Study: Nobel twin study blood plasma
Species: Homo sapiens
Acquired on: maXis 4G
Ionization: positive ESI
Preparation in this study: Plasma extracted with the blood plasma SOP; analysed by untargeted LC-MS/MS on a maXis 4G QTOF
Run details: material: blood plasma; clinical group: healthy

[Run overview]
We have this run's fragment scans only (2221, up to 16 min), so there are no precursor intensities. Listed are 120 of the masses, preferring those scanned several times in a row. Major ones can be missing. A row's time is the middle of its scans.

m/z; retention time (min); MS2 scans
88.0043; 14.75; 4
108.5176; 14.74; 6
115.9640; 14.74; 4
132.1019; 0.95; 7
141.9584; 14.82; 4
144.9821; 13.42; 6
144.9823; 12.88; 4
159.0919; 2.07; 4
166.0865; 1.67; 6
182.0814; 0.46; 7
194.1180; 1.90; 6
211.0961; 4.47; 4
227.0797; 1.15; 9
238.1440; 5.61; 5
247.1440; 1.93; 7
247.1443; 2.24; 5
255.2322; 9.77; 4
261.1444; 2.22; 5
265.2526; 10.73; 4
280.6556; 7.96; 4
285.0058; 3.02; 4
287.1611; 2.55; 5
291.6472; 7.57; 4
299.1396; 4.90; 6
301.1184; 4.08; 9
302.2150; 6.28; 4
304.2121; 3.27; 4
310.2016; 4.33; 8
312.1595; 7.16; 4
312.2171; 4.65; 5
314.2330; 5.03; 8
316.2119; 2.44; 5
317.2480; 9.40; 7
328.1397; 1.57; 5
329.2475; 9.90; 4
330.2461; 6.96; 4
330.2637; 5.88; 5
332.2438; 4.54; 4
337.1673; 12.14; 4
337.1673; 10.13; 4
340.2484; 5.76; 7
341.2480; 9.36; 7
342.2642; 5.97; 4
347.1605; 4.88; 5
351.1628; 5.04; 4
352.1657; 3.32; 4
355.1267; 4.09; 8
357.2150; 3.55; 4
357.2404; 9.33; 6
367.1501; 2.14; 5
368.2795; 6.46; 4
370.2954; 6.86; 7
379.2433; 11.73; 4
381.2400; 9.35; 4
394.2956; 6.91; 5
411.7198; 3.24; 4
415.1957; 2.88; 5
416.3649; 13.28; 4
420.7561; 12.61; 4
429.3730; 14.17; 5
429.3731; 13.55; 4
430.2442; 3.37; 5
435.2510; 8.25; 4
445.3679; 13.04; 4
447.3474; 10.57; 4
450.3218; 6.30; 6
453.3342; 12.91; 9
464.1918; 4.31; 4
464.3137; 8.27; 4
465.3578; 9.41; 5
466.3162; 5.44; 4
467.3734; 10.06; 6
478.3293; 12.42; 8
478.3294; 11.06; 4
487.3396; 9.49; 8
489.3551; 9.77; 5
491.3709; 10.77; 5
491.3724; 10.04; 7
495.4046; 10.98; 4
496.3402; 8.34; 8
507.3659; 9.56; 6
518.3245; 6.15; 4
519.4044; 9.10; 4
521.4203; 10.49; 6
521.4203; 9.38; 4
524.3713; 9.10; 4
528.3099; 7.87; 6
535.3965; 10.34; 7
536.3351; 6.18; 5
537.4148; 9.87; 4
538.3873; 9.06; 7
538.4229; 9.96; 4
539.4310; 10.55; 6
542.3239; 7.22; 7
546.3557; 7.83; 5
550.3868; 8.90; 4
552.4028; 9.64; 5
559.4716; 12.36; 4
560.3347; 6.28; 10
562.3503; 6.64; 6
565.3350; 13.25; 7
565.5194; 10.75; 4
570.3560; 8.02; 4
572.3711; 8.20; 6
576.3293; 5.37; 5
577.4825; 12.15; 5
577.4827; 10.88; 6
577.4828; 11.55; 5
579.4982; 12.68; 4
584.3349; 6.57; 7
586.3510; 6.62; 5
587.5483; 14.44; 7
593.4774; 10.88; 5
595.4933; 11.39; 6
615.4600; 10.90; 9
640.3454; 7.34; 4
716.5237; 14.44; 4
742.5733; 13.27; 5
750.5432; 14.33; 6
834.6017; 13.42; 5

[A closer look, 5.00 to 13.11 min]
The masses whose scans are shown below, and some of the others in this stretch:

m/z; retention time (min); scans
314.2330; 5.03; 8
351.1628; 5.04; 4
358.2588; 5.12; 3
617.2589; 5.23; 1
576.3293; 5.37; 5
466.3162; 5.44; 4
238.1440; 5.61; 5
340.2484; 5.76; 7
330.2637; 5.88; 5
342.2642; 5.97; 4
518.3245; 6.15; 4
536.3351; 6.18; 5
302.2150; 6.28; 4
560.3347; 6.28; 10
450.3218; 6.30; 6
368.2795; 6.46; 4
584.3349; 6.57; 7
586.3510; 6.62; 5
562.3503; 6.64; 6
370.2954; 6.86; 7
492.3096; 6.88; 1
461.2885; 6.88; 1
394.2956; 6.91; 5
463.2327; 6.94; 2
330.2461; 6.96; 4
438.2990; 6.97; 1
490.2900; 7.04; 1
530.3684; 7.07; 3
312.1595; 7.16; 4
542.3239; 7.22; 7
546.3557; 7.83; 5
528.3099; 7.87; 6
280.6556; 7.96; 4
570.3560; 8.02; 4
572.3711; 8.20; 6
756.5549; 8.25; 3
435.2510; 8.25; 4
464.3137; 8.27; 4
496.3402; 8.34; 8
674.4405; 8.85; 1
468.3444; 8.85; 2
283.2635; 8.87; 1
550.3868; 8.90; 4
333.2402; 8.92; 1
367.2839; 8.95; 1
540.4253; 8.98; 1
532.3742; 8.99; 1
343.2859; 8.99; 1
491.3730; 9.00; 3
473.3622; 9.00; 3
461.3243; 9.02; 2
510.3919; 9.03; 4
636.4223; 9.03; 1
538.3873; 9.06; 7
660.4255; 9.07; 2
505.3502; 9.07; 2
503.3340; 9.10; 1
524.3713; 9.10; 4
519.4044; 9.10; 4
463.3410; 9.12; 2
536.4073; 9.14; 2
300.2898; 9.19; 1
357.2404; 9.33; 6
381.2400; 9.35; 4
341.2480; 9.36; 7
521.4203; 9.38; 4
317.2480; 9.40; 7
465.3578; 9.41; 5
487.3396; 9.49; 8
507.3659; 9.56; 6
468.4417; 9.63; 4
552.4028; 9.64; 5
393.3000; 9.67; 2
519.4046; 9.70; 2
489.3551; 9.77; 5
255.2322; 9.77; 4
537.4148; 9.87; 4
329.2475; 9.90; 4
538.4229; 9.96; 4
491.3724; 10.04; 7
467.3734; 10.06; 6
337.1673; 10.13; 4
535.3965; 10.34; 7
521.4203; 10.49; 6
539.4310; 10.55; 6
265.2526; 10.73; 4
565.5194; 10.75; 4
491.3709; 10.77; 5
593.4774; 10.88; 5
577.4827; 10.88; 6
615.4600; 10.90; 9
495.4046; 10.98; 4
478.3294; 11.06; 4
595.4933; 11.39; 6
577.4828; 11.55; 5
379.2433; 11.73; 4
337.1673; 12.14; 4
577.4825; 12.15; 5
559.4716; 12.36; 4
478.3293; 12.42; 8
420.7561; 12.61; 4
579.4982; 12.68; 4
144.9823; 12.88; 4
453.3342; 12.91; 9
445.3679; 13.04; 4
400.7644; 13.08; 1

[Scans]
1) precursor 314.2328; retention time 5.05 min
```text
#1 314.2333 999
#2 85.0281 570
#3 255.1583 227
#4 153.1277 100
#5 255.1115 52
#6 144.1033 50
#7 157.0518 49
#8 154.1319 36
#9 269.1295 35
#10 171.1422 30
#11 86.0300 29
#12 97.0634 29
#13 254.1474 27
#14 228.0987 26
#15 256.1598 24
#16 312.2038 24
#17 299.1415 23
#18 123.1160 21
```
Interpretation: CAR 10:1, C17H31NO4, [M+H]+; acylcarnitine by its class-specific fragments. Double-bond position and branching are not determined.
Assigned peaks: m/z 85.0281 C4H5O2+ | m/z 153.1277 C10H17O+ | m/z 255.1583 C14H23O4+ loss of C3H9N | m/z 314.2333 C17H32NO4+ (precursor)

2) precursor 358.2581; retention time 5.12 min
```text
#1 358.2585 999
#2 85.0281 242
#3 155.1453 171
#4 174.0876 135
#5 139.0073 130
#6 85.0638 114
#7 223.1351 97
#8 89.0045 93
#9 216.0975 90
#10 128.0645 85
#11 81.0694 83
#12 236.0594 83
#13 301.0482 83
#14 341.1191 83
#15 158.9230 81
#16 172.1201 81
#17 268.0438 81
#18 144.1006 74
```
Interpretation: CAR 12:1;O, C19H35NO5, [M+H]+; acylcarnitine by its class-specific fragments.
Assigned peaks: m/z 81.0694 C6H9+ | m/z 85.0281 C4H5O2+ | m/z 358.2585 C19H36NO5+ (precursor)

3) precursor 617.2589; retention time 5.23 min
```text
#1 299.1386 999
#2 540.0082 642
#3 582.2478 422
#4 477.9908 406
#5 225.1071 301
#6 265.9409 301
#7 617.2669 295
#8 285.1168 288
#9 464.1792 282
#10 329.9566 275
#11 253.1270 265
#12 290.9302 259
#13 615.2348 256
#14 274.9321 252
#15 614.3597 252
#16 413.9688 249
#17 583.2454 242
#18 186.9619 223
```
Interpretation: Best ion formula, uncertain: C33H37N4O8+. This scan alone may not settle the call. Much of the strong signal is not assigned to this ion.

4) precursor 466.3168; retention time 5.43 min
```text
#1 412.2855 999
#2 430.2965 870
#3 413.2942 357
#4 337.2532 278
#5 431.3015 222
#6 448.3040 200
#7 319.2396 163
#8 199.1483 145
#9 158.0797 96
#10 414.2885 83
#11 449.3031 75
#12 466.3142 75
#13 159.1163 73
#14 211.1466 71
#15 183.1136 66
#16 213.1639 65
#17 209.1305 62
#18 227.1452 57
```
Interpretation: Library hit: glycocholic acid; C26H43NO6; [M+H]+; CC(CCC(=O)NCC(=O)O)C1CCC2C3C(O)CC4CC(O)CCC4(C)C3CC(O)C12C.
Assigned peaks: m/z 159.1163 C12H15+ | m/z 199.1483 C15H19+ | m/z 213.1639 C16H21+ | m/z 337.2532 C24H33O+ | m/z 412.2855 C26H38NO3+ loss of 3 H2O | m/z 430.2965 C26H40NO4+ loss of 2 H2O | m/z 466.3142 C26H44NO6+ (precursor)

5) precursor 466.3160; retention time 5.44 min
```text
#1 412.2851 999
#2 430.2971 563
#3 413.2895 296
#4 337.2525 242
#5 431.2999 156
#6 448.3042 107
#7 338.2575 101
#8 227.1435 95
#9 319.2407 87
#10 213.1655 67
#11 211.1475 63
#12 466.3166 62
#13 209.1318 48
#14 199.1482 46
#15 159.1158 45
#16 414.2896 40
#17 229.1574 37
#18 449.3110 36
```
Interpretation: C26H43NO6, seen as [M+H]+. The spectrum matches glycocholic acid, CC(CCC(=O)NCC(=O)O)C1CCC2C3C(O)CC4CC(O)CCC4(C)C3CC(O)C12C (MSI level 2).
Assigned peaks: m/z 199.1482 C15H19+ | m/z 209.1318 C16H17+ | m/z 211.1475 C16H19+ | m/z 227.1435 C16H19O+ | m/z 337.2525 C24H33O+ | m/z 412.2851 C26H38NO3+ loss of 3 H2O | m/z 466.3166 C26H44NO6+ (precursor)

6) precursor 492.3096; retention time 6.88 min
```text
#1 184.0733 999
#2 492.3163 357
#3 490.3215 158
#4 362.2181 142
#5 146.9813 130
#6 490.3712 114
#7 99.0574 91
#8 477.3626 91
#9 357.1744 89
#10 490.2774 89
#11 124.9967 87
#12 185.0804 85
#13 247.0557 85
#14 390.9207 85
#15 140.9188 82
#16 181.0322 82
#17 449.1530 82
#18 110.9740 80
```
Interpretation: C24H47NO7P+; most likely C24H46NO7P as [M+H]+. No structure assigned. This scan alone may not settle the call. Confidence 0.72.
Assigned peaks: m/z 184.0733 C5H15NO4P+ | m/z 185.0804 C9H13O4+

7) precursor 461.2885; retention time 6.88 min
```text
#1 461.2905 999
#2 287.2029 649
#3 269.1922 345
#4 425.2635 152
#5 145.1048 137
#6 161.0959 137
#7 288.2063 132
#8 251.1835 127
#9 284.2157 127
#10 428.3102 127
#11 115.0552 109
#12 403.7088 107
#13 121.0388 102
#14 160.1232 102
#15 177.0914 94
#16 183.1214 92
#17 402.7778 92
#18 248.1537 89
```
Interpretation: Best ion formula, uncertain: C27H41O6+. This scan alone may not settle the call.

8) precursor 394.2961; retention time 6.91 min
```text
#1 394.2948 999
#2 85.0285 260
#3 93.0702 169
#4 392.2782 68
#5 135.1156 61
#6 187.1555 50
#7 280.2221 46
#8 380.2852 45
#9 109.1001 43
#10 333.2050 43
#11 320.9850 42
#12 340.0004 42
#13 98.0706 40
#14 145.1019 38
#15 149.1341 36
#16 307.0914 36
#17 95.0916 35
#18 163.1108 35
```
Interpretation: Best ion formula, uncertain: C23H40NO4+.

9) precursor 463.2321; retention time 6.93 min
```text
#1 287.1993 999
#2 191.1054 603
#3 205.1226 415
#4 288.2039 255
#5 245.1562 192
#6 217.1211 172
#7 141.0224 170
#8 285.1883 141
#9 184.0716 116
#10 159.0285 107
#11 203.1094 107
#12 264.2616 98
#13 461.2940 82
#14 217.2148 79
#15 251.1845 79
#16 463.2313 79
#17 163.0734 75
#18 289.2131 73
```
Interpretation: The ion is C25H35O8+. This scan alone may not settle the call.

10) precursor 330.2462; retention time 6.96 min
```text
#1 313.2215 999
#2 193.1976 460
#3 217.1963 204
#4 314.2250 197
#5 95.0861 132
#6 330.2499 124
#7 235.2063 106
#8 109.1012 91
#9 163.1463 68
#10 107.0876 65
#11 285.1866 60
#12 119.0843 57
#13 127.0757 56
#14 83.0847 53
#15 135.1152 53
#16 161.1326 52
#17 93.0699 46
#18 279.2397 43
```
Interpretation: Best ion formula, uncertain: C18H36NO2S+. This scan alone may not settle the call.

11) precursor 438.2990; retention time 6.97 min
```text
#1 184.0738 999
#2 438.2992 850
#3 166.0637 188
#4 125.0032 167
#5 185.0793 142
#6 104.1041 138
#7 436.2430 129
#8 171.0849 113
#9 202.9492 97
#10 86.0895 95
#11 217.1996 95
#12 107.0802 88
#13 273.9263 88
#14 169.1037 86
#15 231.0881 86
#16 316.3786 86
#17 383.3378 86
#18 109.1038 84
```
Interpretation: Best ion formula, uncertain: C21H45NO6P+. This scan alone may not settle the call. Confidence 0.79.
Assigned peaks: m/z 166.0637 C5H13NO3P+ | m/z 184.0738 C5H15NO4P+ | m/z 438.2992 C21H45NO6P+ (precursor)

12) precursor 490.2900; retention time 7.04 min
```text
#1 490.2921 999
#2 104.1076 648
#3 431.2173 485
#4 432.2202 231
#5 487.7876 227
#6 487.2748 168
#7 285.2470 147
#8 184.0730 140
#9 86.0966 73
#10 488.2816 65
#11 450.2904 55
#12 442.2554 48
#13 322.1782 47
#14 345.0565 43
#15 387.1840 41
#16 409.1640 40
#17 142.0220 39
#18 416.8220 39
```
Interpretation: A weak lead: LPC 14:0, C22H46NO7P, [M+Na]+. Confidence 0.56.
Assigned peaks: m/z 86.0966 C5H12N+ | m/z 104.1076 C5H14NO+ | m/z 322.1782 C14H29NO5P+ | m/z 431.2173 C19H37NaO7P+ loss of C3H9N | m/z 490.2921 C22H46NNaO7P+ (precursor)

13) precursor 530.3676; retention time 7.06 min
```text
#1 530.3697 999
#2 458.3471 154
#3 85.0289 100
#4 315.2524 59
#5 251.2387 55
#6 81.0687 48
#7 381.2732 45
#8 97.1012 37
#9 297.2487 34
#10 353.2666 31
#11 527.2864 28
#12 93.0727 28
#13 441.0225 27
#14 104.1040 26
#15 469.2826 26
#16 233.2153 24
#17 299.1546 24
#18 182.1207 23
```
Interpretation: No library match. No confident formula. Fragments with one fitting formula: 97.1012 C7H13+, 85.0289 C4H5O2+.

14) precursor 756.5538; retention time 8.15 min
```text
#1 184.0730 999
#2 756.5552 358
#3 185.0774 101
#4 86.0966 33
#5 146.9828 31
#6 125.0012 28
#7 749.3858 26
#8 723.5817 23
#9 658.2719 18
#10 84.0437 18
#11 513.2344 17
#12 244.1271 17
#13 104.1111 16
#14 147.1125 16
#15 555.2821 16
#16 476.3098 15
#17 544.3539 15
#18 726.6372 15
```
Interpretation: Probably PC 34:3, C42H78NO8P, as [M+H]+. This scan alone may not settle the call. Confidence 0.77.
Assigned peaks: m/z 184.0730 C5H15NO4P+ | m/z 756.5552 C42H79NO8P+ (precursor)

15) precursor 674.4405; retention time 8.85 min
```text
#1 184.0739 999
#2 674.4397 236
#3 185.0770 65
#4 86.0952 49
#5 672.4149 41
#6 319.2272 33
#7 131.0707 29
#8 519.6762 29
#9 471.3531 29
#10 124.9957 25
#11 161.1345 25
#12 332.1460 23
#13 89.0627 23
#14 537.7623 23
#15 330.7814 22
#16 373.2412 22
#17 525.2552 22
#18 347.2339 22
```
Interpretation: Best ion formula, uncertain: C35H65NO9P+. Confidence 0.84.
Assigned peaks: m/z 184.0739 C5H15NO4P+ | m/z 674.4397 C35H65NO9P+ (precursor)

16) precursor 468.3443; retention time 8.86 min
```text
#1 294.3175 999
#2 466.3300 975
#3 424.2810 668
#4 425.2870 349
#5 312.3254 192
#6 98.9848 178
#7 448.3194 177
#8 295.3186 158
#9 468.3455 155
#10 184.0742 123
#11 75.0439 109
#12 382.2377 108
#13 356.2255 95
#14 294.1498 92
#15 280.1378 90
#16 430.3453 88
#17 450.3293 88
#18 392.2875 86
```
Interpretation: The ion is C23H51NO6P+. This scan alone may not settle the call.

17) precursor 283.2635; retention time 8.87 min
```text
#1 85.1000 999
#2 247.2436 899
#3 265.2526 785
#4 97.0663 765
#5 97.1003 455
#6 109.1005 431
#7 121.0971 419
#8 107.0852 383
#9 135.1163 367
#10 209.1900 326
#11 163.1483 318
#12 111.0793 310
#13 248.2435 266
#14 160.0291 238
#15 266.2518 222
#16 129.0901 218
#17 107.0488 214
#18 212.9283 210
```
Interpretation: The ion is C18H35O2+.

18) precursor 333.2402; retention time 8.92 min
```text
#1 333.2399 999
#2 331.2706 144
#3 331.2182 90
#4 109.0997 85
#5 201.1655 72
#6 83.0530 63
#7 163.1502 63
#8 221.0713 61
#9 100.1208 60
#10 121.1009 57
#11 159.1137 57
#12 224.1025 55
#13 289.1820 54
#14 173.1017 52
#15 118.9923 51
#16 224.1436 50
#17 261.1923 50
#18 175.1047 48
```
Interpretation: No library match. No confident formula. Fragments with one fitting formula: 121.1009 C9H13+.

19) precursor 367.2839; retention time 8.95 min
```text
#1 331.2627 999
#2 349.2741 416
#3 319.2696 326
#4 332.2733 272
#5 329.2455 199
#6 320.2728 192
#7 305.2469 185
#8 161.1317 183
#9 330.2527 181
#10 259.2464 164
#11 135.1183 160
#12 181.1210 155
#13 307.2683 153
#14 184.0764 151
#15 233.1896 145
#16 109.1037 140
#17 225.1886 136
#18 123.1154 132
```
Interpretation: Best ion formula, uncertain: C22H39O4+.

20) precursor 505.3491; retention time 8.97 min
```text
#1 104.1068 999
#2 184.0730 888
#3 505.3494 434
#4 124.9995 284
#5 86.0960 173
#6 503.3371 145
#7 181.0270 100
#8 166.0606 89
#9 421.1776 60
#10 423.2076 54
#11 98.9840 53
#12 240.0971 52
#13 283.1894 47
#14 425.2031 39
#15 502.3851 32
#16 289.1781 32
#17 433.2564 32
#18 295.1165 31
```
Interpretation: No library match. No confident formula. Fragments with one fitting formula: 104.1068 C5H14NO+, 86.0960 C5H12N+. Commonly read as 104.1068 (choline), though other structures fit.

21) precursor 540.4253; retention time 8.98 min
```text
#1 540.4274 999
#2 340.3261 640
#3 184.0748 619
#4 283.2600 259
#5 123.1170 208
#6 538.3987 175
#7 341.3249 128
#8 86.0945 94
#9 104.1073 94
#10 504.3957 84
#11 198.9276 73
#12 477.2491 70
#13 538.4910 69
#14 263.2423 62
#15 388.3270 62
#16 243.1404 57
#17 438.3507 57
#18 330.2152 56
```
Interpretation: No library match. No confident formula. Fragments with one fitting formula: 123.1170 C9H15+, 104.1073 C5H14NO+.

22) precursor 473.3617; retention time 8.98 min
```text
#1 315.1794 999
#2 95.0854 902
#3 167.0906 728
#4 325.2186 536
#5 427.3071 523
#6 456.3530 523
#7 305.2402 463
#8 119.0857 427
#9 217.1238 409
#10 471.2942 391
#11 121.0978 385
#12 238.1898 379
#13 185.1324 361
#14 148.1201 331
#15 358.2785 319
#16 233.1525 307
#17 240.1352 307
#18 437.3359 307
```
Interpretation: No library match. No confident formula. Fragments with one fitting formula: 119.0857 C9H11+, 95.0854 C7H11+.

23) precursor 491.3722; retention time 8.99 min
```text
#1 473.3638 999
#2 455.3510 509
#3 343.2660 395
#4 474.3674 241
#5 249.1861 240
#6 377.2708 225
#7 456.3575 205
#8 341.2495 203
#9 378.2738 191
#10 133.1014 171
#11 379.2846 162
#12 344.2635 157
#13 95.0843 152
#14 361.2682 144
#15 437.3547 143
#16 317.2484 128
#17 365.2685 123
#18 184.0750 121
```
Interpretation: The ion is C30H51O5+. This scan alone may not settle the call.

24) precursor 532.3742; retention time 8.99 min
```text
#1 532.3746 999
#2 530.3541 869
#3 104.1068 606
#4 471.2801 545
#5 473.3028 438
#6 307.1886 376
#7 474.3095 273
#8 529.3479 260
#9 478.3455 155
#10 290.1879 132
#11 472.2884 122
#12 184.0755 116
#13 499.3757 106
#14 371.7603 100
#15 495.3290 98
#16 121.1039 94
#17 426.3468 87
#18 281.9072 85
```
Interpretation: The ion is C26H56NNaO6P+. This scan alone may not settle the call.

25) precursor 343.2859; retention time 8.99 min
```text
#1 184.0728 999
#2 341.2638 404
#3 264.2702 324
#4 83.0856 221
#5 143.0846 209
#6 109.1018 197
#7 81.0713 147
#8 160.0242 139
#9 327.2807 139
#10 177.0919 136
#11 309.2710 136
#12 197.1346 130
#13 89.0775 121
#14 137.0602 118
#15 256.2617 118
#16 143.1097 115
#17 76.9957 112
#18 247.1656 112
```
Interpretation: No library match. No confident formula. Fragments with one fitting formula: 137.0602 C8H9O2+, 83.0856 C6H11+.

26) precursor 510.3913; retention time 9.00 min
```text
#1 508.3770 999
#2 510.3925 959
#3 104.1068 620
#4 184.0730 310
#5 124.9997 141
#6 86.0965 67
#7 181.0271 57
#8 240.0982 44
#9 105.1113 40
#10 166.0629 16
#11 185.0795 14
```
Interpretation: The ion is C26H57NO6P+. Confidence 1.00.
Assigned peaks: m/z 86.0965 C5H12N+ | m/z 104.1068 C5H14NO+ | m/z 124.9997 C2H6O4P+ | m/z 181.0271 C5H10O5P+ | m/z 184.0730 C5H15NO4P+ | m/z 510.3925 C26H57NO6P+ (precursor)

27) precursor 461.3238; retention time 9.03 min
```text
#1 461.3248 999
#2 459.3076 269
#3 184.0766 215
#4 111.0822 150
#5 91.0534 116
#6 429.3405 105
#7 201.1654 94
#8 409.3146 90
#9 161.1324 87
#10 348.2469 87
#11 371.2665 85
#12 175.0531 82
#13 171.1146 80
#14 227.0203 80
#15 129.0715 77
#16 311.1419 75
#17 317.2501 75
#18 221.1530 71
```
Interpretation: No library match. No confident formula. Fragments with one fitting formula: 161.1324 C12H17+.

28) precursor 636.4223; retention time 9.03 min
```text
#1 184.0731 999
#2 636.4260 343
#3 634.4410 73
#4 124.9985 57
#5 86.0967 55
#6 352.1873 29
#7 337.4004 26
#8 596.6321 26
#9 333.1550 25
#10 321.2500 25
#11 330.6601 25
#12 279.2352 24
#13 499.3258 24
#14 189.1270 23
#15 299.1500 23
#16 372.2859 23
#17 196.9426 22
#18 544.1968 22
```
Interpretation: C32H63NO9P+; most likely C32H62NO9P as [M+H]+. No structure assigned. Confidence 0.79.
Assigned peaks: m/z 86.0967 C5H12N+ | m/z 184.0731 C5H15NO4P+ | m/z 636.4260 C32H63NO9P+ (precursor)

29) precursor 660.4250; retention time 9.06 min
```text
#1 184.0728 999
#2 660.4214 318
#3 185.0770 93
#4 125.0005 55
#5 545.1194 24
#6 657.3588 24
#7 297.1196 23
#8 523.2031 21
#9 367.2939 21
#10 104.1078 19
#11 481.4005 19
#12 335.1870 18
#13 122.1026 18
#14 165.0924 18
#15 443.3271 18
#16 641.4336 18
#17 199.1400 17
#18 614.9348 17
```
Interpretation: Best ion formula, uncertain: C34H63NO9P+. This scan alone may not settle the call. Confidence 0.72.
Assigned peaks: m/z 125.0005 C2H6O4P+ | m/z 184.0728 C5H15NO4P+ | m/z 660.4214 C34H63NO9P+ (precursor)

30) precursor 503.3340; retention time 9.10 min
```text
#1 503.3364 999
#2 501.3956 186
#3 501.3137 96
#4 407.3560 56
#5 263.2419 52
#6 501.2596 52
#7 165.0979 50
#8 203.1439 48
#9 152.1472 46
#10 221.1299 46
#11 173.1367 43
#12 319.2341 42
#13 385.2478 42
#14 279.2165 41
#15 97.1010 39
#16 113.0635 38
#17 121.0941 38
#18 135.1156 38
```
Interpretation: Best ion formula, uncertain: C28H48NaO6+. This scan alone may not settle the call.

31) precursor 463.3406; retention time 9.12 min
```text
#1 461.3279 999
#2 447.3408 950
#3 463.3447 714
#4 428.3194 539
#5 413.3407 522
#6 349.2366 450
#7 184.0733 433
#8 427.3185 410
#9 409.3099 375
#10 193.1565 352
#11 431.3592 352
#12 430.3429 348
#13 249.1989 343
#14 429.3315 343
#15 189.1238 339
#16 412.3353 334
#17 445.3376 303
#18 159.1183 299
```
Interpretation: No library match. No confident formula. Neutral losses: 2 H2O to 427.3185, 3 H2O to 409.3099.

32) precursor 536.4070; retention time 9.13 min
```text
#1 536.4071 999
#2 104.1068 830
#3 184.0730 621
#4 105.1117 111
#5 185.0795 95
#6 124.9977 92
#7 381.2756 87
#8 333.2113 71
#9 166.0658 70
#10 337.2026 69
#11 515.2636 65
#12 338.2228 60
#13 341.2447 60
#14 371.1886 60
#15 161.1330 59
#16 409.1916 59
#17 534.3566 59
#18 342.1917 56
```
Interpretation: Best ion formula, uncertain: C28H59NO6P+. Confidence 0.58.
Assigned peaks: m/z 104.1068 C5H14NO+ | m/z 161.1330 C12H17+ | m/z 184.0730 C5H15NO4P+ | m/z 341.2447 C16H38O5P+ | m/z 381.2756 C19H42O5P+ | m/z 536.4071 C28H59NO6P+ (precursor)

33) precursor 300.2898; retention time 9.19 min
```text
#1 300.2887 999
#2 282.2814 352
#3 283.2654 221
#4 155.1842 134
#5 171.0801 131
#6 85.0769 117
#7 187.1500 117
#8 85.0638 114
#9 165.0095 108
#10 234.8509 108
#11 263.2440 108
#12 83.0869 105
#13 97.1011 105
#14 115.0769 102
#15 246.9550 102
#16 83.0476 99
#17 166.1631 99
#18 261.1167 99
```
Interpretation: The ion is C18H38NO2+.

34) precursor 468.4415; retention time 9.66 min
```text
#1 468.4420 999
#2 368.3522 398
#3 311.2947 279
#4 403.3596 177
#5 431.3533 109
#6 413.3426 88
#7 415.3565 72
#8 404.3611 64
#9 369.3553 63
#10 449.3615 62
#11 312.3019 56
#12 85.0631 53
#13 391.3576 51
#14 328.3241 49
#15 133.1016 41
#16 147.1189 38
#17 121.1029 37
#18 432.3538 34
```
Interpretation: Best ion formula, uncertain: C29H58NO3+. Confidence 0.76.
Assigned peaks: m/z 133.1016 C10H13+ | m/z 311.2947 C20H39O2+ | m/z 368.3522 C23H46NO2+ | m/z 391.3576 C26H47O2+ | m/z 468.4420 C29H58NO3+ (precursor)

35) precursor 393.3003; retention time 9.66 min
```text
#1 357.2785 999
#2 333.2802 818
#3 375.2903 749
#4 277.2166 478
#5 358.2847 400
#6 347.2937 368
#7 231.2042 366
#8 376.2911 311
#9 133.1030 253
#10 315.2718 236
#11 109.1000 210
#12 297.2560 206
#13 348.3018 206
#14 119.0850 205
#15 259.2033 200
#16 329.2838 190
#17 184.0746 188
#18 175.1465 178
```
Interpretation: The ion is C24H41O4+.

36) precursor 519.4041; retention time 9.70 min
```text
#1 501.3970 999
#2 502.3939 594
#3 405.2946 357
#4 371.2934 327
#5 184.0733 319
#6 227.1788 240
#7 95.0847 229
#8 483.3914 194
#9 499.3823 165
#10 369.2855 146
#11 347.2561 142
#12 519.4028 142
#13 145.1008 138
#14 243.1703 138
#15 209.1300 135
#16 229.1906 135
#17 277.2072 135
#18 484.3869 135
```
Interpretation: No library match. No confident formula. Fragments with one fitting formula: 145.1008 C11H13+.

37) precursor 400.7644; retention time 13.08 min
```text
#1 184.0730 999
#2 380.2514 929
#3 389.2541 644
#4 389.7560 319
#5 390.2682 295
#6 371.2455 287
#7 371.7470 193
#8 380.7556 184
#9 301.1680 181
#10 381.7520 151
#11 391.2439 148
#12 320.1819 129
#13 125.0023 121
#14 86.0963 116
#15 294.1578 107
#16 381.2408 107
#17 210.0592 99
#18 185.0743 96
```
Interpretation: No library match. No confident formula. Fragments with one fitting formula: 86.0963 C5H12N+.

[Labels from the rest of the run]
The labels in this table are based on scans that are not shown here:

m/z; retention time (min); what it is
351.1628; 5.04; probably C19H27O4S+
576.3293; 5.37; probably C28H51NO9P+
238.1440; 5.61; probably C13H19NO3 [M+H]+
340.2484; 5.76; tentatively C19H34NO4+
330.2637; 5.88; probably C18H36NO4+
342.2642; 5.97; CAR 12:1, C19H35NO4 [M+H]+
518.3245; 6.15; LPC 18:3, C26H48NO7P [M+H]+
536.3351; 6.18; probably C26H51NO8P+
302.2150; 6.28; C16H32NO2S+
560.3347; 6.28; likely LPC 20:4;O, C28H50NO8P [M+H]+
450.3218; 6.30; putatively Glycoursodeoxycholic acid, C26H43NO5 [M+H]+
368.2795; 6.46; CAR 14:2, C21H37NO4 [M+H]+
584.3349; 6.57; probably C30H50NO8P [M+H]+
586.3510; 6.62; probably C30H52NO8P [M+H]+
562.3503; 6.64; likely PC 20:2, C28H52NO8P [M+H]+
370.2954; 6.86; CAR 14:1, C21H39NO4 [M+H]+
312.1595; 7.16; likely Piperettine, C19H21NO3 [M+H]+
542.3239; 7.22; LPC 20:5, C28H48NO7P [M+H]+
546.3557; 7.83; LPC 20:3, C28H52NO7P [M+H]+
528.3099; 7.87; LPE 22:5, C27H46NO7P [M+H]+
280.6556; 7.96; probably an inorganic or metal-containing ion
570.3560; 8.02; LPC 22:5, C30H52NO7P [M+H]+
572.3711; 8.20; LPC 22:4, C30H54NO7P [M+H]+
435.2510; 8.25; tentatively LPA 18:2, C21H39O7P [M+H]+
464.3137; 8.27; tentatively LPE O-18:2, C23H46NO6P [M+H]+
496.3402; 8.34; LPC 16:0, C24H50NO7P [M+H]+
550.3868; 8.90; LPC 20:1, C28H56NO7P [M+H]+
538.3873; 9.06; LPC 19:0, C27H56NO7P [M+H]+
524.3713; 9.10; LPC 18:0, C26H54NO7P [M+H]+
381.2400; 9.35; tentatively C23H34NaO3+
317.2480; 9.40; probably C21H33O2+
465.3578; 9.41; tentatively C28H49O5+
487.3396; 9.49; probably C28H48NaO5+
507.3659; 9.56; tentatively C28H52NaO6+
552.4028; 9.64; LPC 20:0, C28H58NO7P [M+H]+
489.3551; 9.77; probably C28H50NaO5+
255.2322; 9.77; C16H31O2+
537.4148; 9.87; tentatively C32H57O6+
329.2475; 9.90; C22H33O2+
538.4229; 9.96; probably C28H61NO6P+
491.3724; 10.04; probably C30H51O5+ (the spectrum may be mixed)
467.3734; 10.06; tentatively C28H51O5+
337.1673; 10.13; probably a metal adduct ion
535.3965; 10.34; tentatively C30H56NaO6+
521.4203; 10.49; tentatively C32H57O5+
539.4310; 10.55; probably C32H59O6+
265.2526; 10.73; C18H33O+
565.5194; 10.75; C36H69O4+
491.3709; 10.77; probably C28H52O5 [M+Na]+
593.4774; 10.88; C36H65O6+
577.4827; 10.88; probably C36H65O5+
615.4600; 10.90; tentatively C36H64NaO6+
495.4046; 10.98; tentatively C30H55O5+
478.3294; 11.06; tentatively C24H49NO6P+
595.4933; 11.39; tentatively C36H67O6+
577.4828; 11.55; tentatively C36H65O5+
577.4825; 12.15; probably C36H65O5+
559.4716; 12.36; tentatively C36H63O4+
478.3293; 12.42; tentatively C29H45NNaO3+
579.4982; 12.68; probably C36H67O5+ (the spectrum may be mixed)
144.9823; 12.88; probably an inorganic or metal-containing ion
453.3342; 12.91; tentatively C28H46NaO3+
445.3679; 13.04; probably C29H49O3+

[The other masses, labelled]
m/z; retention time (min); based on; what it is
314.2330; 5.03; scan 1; CAR 10:1, C17H31NO4 [M+H]+
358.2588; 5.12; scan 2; CAR 12:1;O, C19H35NO5 [M+H]+
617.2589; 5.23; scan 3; tentatively C33H37N4O8+ (the spectrum may be mixed)
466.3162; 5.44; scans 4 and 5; putatively glycocholic acid, C26H43NO6 [M+H]+
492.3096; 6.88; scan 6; probably C24H46NO7P [M+H]+
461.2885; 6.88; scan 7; tentatively C27H41O6+
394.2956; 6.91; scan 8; tentatively C23H40NO4+
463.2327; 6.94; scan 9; probably C25H35O8+
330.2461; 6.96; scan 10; tentatively C18H36NO2S+
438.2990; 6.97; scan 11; tentatively C21H45NO6P+
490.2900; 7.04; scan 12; tentatively LPC 14:0, C22H46NO7P [M+Na]+
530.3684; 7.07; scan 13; no label
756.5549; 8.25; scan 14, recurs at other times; likely PC 34:3, C42H78NO8P [M+H]+ (perhaps background, or a peak's tail)
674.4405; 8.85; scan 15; tentatively C35H65NO9P+
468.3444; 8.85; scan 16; probably C23H51NO6P+
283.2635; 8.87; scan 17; probably C18H35O2+
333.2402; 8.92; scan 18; no label
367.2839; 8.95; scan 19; tentatively C22H39O4+
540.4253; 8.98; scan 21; no label
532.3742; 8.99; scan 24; probably C26H56NNaO6P+
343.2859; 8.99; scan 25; no label
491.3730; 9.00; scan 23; probably C30H51O5+
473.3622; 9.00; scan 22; no label
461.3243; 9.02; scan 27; no label
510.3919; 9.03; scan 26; C26H57NO6P+
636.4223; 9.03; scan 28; probably C32H62NO9P [M+H]+
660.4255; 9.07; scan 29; tentatively C34H63NO9P+
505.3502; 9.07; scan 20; no label
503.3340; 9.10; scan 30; tentatively C28H48NaO6+
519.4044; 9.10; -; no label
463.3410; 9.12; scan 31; no label
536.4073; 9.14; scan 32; tentatively C28H59NO6P+
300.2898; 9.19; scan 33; probably C18H38NO2+
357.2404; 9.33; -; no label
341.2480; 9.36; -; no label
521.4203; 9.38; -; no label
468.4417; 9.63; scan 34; tentatively C29H58NO3+
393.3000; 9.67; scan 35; probably C24H41O4+
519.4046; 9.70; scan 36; no label
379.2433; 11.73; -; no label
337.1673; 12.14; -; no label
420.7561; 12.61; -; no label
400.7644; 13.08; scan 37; no label